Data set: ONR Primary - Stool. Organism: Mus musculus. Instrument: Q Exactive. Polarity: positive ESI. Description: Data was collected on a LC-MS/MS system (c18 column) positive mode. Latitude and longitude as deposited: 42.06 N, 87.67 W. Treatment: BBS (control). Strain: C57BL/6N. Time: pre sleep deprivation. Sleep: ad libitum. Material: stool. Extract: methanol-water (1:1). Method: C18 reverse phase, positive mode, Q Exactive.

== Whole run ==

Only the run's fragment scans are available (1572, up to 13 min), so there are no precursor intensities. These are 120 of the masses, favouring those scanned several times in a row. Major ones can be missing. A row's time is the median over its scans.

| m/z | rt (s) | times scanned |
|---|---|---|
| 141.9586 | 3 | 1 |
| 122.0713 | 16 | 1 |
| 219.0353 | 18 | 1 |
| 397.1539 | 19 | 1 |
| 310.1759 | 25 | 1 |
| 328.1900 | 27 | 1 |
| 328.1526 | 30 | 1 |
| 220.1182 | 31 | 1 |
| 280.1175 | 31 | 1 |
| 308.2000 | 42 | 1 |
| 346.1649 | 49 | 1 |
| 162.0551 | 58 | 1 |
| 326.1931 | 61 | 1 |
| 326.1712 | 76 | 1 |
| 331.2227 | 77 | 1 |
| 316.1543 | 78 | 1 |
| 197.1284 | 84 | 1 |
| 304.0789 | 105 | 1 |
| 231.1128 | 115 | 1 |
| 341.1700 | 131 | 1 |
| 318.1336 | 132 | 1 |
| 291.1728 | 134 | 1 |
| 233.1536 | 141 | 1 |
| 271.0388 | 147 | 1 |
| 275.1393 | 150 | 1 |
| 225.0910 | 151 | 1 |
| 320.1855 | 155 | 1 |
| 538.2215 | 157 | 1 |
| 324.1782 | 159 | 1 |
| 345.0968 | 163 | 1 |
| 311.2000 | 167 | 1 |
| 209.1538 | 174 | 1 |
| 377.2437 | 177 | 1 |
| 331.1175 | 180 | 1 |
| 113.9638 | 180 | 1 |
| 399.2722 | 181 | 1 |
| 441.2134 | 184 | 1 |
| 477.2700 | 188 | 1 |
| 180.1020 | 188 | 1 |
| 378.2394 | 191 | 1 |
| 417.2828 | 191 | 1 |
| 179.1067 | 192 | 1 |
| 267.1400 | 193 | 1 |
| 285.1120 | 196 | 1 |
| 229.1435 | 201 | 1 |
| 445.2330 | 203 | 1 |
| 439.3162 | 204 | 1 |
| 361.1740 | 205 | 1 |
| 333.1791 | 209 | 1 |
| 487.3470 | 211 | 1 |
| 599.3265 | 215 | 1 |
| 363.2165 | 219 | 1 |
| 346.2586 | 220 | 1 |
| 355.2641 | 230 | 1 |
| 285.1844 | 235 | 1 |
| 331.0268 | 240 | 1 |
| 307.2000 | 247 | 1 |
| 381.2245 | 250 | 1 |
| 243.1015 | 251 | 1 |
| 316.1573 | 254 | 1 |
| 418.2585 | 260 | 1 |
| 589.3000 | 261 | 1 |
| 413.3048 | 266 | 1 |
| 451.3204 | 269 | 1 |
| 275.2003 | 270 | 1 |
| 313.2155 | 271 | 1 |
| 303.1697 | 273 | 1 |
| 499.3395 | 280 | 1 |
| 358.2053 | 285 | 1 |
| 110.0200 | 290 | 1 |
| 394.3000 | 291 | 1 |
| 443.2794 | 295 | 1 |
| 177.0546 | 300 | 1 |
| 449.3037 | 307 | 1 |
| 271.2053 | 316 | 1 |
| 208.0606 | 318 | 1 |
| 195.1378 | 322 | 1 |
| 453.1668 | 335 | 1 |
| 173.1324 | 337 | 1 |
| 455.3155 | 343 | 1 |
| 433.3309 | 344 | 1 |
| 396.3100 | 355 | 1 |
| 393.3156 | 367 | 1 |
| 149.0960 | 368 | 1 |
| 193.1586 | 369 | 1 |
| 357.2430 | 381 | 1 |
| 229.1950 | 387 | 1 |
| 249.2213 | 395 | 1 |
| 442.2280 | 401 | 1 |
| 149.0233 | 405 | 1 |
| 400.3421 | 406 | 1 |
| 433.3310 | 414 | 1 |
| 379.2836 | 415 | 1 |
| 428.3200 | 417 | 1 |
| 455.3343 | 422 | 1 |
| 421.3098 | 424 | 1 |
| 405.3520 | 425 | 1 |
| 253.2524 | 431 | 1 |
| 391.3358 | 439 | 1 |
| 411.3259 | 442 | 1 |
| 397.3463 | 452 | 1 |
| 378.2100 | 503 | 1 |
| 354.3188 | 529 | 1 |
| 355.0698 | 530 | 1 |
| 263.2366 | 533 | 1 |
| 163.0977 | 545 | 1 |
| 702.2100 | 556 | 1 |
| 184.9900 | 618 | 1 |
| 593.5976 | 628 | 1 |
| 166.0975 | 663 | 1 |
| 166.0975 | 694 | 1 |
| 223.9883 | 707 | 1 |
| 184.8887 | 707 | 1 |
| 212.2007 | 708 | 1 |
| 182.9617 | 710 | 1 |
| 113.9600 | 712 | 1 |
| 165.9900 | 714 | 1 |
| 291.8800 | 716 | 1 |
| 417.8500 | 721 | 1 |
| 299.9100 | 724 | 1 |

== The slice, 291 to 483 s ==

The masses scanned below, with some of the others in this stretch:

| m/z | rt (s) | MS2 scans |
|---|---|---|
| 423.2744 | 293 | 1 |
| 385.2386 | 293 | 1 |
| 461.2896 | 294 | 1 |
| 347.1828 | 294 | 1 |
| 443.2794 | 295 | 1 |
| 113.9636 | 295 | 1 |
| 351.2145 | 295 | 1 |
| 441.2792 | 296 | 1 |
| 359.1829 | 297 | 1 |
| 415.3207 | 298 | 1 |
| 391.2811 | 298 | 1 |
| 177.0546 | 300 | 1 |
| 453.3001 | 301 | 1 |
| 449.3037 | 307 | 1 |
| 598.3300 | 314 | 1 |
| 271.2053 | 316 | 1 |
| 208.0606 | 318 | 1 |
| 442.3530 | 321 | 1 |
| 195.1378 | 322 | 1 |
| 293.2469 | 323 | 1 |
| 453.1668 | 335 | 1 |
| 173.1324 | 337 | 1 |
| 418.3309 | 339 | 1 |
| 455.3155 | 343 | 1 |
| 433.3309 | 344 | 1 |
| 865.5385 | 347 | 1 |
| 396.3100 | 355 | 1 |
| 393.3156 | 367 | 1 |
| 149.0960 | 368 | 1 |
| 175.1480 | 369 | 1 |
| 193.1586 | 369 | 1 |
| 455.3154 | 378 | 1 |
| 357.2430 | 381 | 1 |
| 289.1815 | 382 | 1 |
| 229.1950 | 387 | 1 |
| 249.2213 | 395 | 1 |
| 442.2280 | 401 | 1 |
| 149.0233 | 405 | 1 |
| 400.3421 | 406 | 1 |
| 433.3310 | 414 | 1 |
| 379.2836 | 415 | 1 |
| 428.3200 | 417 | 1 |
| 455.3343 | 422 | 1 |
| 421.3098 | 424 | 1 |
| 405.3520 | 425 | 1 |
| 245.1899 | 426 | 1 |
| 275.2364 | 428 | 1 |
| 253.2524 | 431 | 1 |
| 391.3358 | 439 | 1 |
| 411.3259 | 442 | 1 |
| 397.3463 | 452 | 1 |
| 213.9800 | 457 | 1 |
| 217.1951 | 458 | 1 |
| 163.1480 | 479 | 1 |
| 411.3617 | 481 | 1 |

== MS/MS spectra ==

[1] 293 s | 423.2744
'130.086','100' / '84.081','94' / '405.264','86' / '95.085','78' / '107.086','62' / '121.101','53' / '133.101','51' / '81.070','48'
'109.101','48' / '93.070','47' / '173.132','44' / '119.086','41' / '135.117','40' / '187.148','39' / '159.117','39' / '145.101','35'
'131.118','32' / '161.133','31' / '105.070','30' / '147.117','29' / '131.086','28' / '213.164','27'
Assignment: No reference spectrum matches. Tentative formulas, best first: C25H35N4O2+, score 0.32. Mass differences fit H2O to 405.264. Small ions: 173.132 C13H17+, 161.133 C12H17+, 159.117 C12H15+, 147.117 C11H15+, 145.101 C11H13+, 135.117 C10H15+, 133.101 C10H13+, 131.118 C6H15N2O+, 131.086 C10H11+, 130.086 C6H12NO2+, 121.101 C9H13+, 119.086 C9H11+, 109.101 C8H13+, 107.086 C8H11+, 105.070 C8H9+, 95.085 C7H11+, 93.070 C7H9+, 84.081 C5H10N+, 81.070 C6H9+. Often a marker: 84.081 (lysine or pipecolate immonium); isomers are possible.

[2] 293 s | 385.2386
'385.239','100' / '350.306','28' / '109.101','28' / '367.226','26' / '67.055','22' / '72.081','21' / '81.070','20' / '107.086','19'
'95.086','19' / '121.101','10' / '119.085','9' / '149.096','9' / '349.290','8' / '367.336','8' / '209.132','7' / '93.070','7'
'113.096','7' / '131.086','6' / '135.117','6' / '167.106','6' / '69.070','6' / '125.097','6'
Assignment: Ion formula probably C24H33O4+.
Annotated peaks: 67.055: C5H7+; 69.070: C5H9+; 81.070: C6H9+; 93.070: C7H9+; 95.086: C7H11+; 107.086: C8H11+; 109.101: C8H13+; 113.096: C7H13O+; 119.085: C9H11+; 121.101: C9H13+; 125.097: C8H13O+; 131.086: C10H11+; 135.117: C10H15+; 149.096: C10H13O+; 167.106: C10H15O2+; 209.132: C16H17+; 367.226: C24H31O3+ (H2O lost); 385.239: precursor

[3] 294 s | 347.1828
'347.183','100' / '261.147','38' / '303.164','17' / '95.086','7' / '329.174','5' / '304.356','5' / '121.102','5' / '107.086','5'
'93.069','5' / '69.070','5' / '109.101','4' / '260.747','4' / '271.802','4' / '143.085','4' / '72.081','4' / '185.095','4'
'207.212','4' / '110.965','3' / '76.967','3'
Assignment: Likely formula C18H28O5 ([M+Na]+, ion C18H28NaO5+). A better scan would help confirm this.
Annotated peaks: 69.070: C5H9+; 93.069: C7H9+; 95.086: C7H11+; 107.086: C8H11+; 109.101: C8H13+; 121.102: C9H13+; 143.085: C11H11+; 185.095: C13H13O+; 207.212: C15H27+; 261.147: C14H22NaO3+ (C4H6O2 lost); 329.174: C18H26NaO4+ (H2O lost); 347.183: precursor

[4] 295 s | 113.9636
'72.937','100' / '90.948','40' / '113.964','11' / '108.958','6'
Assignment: Reads as iron adduct ion (FeC2H4NO+).

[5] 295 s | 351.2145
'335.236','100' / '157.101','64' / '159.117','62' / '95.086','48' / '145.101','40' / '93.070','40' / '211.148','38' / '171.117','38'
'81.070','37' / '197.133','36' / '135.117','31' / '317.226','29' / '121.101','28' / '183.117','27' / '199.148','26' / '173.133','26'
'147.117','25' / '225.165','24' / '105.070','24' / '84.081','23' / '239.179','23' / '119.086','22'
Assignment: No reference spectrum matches. No formula scored well. Small ions: 173.133 C13H17+, 171.117 C13H15+, 159.117 C12H15+, 157.101 C12H13+, 147.117 C11H15+, 145.101 C11H13+, 135.117 C10H15+, 121.101 C9H13+, 119.086 C9H11+, 105.070 C8H9+, 95.086 C7H11+, 93.070 C7H9+, 84.081 C5H10N+, 81.070 C6H9+. Often a marker: 84.081 (lysine or pipecolate immonium); isomers are possible.

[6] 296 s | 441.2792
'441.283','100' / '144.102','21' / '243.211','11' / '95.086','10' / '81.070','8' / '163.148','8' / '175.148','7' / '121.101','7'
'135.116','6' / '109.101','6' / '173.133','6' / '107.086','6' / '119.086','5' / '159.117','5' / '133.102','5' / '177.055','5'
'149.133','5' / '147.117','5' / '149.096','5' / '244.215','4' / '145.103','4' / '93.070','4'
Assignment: Ion formula probably C20H43NO7P+. What was isolated is the M+1 isotope of that ion.

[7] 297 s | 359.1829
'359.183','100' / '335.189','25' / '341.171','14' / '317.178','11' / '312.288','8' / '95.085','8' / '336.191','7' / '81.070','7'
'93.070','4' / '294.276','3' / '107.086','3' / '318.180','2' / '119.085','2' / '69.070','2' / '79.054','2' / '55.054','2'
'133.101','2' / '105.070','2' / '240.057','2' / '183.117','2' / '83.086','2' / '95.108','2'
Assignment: Likely formula C19H28O5 ([M+Na]+, ion C19H28NaO5+).

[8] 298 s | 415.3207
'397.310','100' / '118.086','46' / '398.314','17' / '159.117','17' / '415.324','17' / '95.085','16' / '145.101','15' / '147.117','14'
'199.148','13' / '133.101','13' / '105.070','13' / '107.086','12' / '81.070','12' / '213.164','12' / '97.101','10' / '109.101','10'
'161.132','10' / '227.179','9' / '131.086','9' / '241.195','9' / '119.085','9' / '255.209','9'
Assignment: [M+H-2H2O]+ of C27H46O5; probably trihydroxycholestanoic acid, CC(CCCC(C)C1CCC2C3C(O)CC4CC(O)CCC4(C)C3CC(O)C12C)C(=O)O or a near isomer.
Structure candidates for C27H46O5 [M+H-2H2O]+, most likely first: trihydroxycholestanoic acid, CC(CCCC(C)C1CCC2C3C(O)CC4CC(O)CCC4(C)C3CC(O)C12C)C(=O)O (21%); CC(CCCC(C)C1CC(O)C2C3C(O)CC4CC(O)CCC4(C)C3CCC12C)C(=O)O (6%); CCC1C(O)C2C(CC(O)C3(C)C(C(C)CC(C)C(=O)O)CCC23)C2(C)CCC(O)CC12 (4%); none of these (69%)
Annotated peaks: 81.070: C6H9+; 95.085: C7H11+; 97.101: C7H13+; 105.070: C8H9+; 107.086: C8H11+; 109.101: C8H13+; 119.085: C9H11+; 131.086: C10H11+; 133.101: C10H13+; 145.101: C11H13+; 147.117: C11H15+; 159.117: C12H15+; 161.132: C12H17+; 199.148: C15H19+; 213.164: C16H21+; 227.179: C17H23+; 241.195: C18H25+; 397.310: C27H41O2+ (H2O lost); 415.324: precursor

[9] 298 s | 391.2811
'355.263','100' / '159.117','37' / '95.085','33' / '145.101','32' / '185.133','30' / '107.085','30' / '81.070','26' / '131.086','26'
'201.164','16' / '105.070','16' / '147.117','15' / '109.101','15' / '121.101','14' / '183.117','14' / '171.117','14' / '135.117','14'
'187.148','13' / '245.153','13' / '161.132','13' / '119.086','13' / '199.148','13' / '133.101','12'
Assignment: Ion formula probably C24H39O4+.
Annotated peaks: 81.070: C6H9+; 95.085: C7H11+; 105.070: C8H9+; 107.085: C8H11+; 109.101: C8H13+; 119.086: C9H11+; 121.101: C9H13+; 131.086: C10H11+; 133.101: C10H13+; 135.117: C10H15+; 145.101: C11H13+; 147.117: C11H15+; 159.117: C12H15+; 161.132: C12H17+; 171.117: C13H15+; 183.117: C14H15+; 185.133: C14H17+; 187.148: C14H19+; 199.148: C15H19+; 201.164: C15H21+; 245.153: C16H21O2+; 355.263: C24H35O2+ (2 H2O lost)

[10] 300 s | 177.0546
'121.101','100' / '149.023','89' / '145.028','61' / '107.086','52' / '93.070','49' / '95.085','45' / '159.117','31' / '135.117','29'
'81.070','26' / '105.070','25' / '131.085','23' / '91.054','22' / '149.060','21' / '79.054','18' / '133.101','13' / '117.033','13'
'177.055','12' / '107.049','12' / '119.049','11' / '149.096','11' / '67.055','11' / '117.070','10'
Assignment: Ion formula C10H9O3+; adduct and structure open.

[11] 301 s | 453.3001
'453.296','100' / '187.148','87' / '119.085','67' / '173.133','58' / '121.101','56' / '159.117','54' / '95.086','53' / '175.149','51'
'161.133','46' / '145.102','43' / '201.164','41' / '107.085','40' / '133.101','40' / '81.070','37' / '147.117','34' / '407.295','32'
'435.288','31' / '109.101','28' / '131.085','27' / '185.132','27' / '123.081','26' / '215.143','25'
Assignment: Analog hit: a known compound | COC(=O)C1(C)CCC2(C)CCC3(C)C(=C2C1)CC(=O)C1C2(C)CCC(=O)C(C)(C)C2CCC13C | [M+H]+ | delta -30.0470 | -C2H6. That gives C29H40O4 ([M+H]+). Treat the relationship as a lead only.
Annotated peaks: 81.070: C6H9+; 95.086: C7H11+; 107.085: C8H11+; 109.101: C8H13+; 119.085: C9H11+; 121.101: C9H13+; 123.081: C8H11O+; 131.085: C10H11+; 133.101: C10H13+; 145.102: C11H13+; 147.117: C11H15+; 159.117: C12H15+; 161.133: C12H17+; 173.133: C13H17+; 175.149: C13H19+; 187.148: C14H19+; 215.143: C15H19O+; 435.288: C29H39O3+ (H2O lost); 453.296: precursor

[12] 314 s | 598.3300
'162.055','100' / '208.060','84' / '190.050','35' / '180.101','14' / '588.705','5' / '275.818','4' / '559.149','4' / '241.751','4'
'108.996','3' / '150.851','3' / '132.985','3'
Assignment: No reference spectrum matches. Tentative formulas, best first: C33H48N3O5S+, score 0.18.

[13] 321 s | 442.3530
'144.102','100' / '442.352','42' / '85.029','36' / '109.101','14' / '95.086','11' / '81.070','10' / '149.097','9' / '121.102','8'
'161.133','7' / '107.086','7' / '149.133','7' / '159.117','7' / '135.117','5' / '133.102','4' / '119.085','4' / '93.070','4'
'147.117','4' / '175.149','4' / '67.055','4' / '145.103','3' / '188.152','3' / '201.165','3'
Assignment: Ion formula C25H48NO5+; adduct and structure open.
Annotated peaks: 81.070: C6H9+; 85.029: C4H5O2+; 93.070: C7H9+; 95.086: C7H11+; 107.086: C8H11+; 109.101: C8H13+; 119.085: C9H11+; 121.102: C9H13+; 133.102: C10H13+; 135.117: C10H15+; 144.102: C7H14NO2+; 147.117: C11H15+; 149.097: C10H13O+; 149.133: C11H17+; 159.117: C12H15+; 161.133: C12H17+; 175.149: C13H19+; 442.352: precursor

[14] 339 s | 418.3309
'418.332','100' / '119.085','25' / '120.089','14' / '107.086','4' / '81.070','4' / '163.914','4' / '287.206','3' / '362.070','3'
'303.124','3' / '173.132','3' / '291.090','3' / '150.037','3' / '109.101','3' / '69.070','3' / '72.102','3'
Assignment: Ion formula C26H44NO3+; adduct and structure open.
Annotated peaks: 69.070: C5H9+; 81.070: C6H9+; 107.086: C8H11+; 109.101: C8H13+; 119.085: C9H11+; 173.132: C13H17+; 418.332: precursor

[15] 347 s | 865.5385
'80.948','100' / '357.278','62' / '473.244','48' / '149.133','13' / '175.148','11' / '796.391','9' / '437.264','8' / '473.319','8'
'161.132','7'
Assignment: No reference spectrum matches. No formula scored well. Small ions: 161.132 C12H17+, 149.133 C11H17+.

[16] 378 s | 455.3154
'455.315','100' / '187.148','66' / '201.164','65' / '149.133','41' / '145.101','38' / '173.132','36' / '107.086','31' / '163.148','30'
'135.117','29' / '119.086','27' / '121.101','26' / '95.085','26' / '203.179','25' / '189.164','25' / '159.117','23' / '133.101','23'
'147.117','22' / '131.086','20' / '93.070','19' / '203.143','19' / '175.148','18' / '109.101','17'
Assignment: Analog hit: arjunic acid | CC1(C)CCC2(C(=O)O)CCC3(C)C(=CCC4C5(C)CC(O)C(O)C(C)(C)C5CCC43C)C2C1O | [M+H-H2O]+ | delta -16.0313 | -CH4. Ion formula C29H43O4+. Treat the relationship as a lead only.
Annotated peaks: 93.070: C7H9+; 95.085: C7H11+; 107.086: C8H11+; 109.101: C8H13+; 119.086: C9H11+; 121.101: C9H13+; 131.086: C10H11+; 133.101: C10H13+; 135.117: C10H15+; 145.101: C11H13+; 147.117: C11H15+; 149.133: C11H17+; 159.117: C12H15+; 163.148: C12H19+; 173.132: C13H17+; 175.148: C13H19+; 187.148: C14H19+; 189.164: C14H21+; 201.164: C15H21+; 203.179: C15H23+; 455.315: precursor

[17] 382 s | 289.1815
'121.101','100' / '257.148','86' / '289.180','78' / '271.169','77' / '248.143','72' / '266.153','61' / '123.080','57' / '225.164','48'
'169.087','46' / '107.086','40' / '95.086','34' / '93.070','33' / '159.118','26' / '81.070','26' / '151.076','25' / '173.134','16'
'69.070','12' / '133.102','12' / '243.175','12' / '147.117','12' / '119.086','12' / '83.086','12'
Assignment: Ion formula probably C18H25O3+.
Annotated peaks: 69.070: C5H9+; 81.070: C6H9+; 83.086: C6H11+; 93.070: C7H9+; 95.086: C7H11+; 107.086: C8H11+; 119.086: C9H11+; 121.101: C9H13+; 123.080: C8H11O+; 147.117: C11H15+; 151.076: C9H11O2+; 159.118: C12H15+; 169.087: C9H13O3+; 225.164: C17H21+ (CH2O2 + H2O lost); 243.175: C17H23O+ (CH2O2 lost); 271.169: C18H23O2+ (H2O lost); 289.180: precursor

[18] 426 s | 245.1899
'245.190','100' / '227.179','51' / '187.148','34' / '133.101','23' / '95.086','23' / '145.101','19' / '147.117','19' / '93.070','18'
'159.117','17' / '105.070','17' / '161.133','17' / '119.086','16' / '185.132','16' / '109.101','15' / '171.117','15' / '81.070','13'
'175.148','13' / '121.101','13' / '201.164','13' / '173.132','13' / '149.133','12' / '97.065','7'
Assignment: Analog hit: a known compound | CC(C=O)=CCCC(C)C1CCC(C)C12CC=C(C)C(O)C2 | [M+H-H2O]+ | delta -42.0470 | -C3H6. Ion formula C17H25O+. The formula is firmer than the structure.
Annotated peaks: 81.070: C6H9+; 93.070: C7H9+; 95.086: C7H11+; 97.065: C6H9O+; 105.070: C8H9+; 109.101: C8H13+; 119.086: C9H11+; 121.101: C9H13+; 133.101: C10H13+; 145.101: C11H13+; 147.117: C11H15+ (C6H10O lost); 149.133: C11H17+ (C6H8O lost); 159.117: C12H15+ (C5H10O lost); 161.133: C12H17+ (C5H8O lost); 171.117: C13H15+ (C4H10O lost); 173.132: C13H17+ (C4H8O lost); 175.148: C13H19+ (C4H6O lost); 185.132: C14H17+ (C3H8O lost); 187.148: C14H19+ (C3H6O lost); 201.164: C15H21+ (C2H4O lost); 227.179: C17H23+ (H2O lost); 245.190: precursor

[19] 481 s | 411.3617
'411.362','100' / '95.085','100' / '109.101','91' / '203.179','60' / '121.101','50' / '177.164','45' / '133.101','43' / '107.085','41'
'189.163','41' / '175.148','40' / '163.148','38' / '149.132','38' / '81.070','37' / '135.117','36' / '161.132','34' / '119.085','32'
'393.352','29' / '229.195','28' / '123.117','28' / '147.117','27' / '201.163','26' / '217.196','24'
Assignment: Level 3: related to the [M+H]+ ion of Soyaspongenol C, CC1(C)C=CC2(C)CCC3(C)C(=CCC4C5(C)CCC(O)C(C)(CO)C5CCC43C)C2C1, with -CH2O (-30.0106 Da). Ion C29H47O+, neutral C29H46O. The link is tentative.
Annotated peaks: 81.070: C6H9+; 95.085: C7H11+; 107.085: C8H11+; 109.101: C8H13+; 119.085: C9H11+; 121.101: C9H13+; 123.117: C9H15+; 133.101: C10H13+; 135.117: C10H15+; 147.117: C11H15+; 149.132: C11H17+; 161.132: C12H17+; 163.148: C12H19+; 175.148: C13H19+; 177.164: C13H21+; 189.163: C14H21+; 201.163: C15H21+; 203.179: C15H23+; 217.196: C16H25+; 229.195: C17H25+; 393.352: C29H45+ (H2O lost); 411.362: precursor

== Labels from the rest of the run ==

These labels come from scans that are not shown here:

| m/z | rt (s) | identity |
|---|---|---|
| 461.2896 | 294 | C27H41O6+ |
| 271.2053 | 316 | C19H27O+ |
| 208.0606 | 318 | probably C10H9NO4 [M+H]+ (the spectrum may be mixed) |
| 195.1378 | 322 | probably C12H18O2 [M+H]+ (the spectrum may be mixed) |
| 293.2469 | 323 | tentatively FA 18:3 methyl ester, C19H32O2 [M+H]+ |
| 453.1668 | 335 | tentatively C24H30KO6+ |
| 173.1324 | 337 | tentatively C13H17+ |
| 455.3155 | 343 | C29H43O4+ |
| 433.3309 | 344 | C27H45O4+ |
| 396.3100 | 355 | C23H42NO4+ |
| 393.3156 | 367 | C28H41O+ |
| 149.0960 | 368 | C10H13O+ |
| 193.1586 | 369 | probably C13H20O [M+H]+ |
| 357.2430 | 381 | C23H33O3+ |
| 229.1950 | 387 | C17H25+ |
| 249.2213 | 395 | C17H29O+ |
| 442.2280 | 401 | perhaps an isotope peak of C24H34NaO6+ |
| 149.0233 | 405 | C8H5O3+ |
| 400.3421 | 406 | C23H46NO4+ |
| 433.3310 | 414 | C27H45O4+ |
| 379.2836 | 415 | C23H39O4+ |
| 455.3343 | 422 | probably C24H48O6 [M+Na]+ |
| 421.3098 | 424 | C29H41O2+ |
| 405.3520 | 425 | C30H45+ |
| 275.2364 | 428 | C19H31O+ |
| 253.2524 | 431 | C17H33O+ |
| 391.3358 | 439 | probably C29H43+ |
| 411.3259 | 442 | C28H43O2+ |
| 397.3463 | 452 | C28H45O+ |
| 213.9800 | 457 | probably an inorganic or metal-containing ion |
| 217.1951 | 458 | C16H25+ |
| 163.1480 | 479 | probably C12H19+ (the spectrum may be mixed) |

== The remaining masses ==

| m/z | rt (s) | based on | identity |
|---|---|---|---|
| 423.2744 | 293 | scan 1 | unassigned |
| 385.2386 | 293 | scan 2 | tentatively C24H33O4+ |
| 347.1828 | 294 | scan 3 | probably C18H28O5 [M+Na]+ |
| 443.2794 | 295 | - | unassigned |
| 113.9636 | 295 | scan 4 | probably an iron adduct ion |
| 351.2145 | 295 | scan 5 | unassigned |
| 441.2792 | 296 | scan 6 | perhaps an isotope peak of C20H43NO7P+ |
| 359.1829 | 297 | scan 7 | probably C19H28O5 [M+Na]+ |
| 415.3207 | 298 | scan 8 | likely trihydroxycholestanoic acid or an isomer, C27H46O5 [M+H-2H2O]+ |
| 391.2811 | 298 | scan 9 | tentatively C24H39O4+ |
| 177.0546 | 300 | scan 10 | probably C10H9O3+ |
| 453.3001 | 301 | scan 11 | probably C29H40O4 [M+H]+ |
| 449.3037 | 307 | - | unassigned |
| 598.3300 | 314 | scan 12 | unassigned |
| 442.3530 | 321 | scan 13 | C25H48NO5+ |
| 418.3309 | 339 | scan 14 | C26H44NO3+ |
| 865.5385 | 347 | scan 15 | unassigned |
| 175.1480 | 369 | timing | probably [M+H-H2O]+ of the molecule that gives 193.1586 (C13H20O) |
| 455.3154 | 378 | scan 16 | C29H43O4+ |
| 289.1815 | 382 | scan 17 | tentatively C18H25O3+ |
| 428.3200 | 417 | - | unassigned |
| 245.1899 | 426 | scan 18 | C17H25O+ |
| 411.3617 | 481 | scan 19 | probably C29H46O [M+H]+ |

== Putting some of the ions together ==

- At 369 s, 2 masses probably come from one molecule, C13H20O: 193.1586 [M+H]+ and 175.1480 [M+H-H2O]+.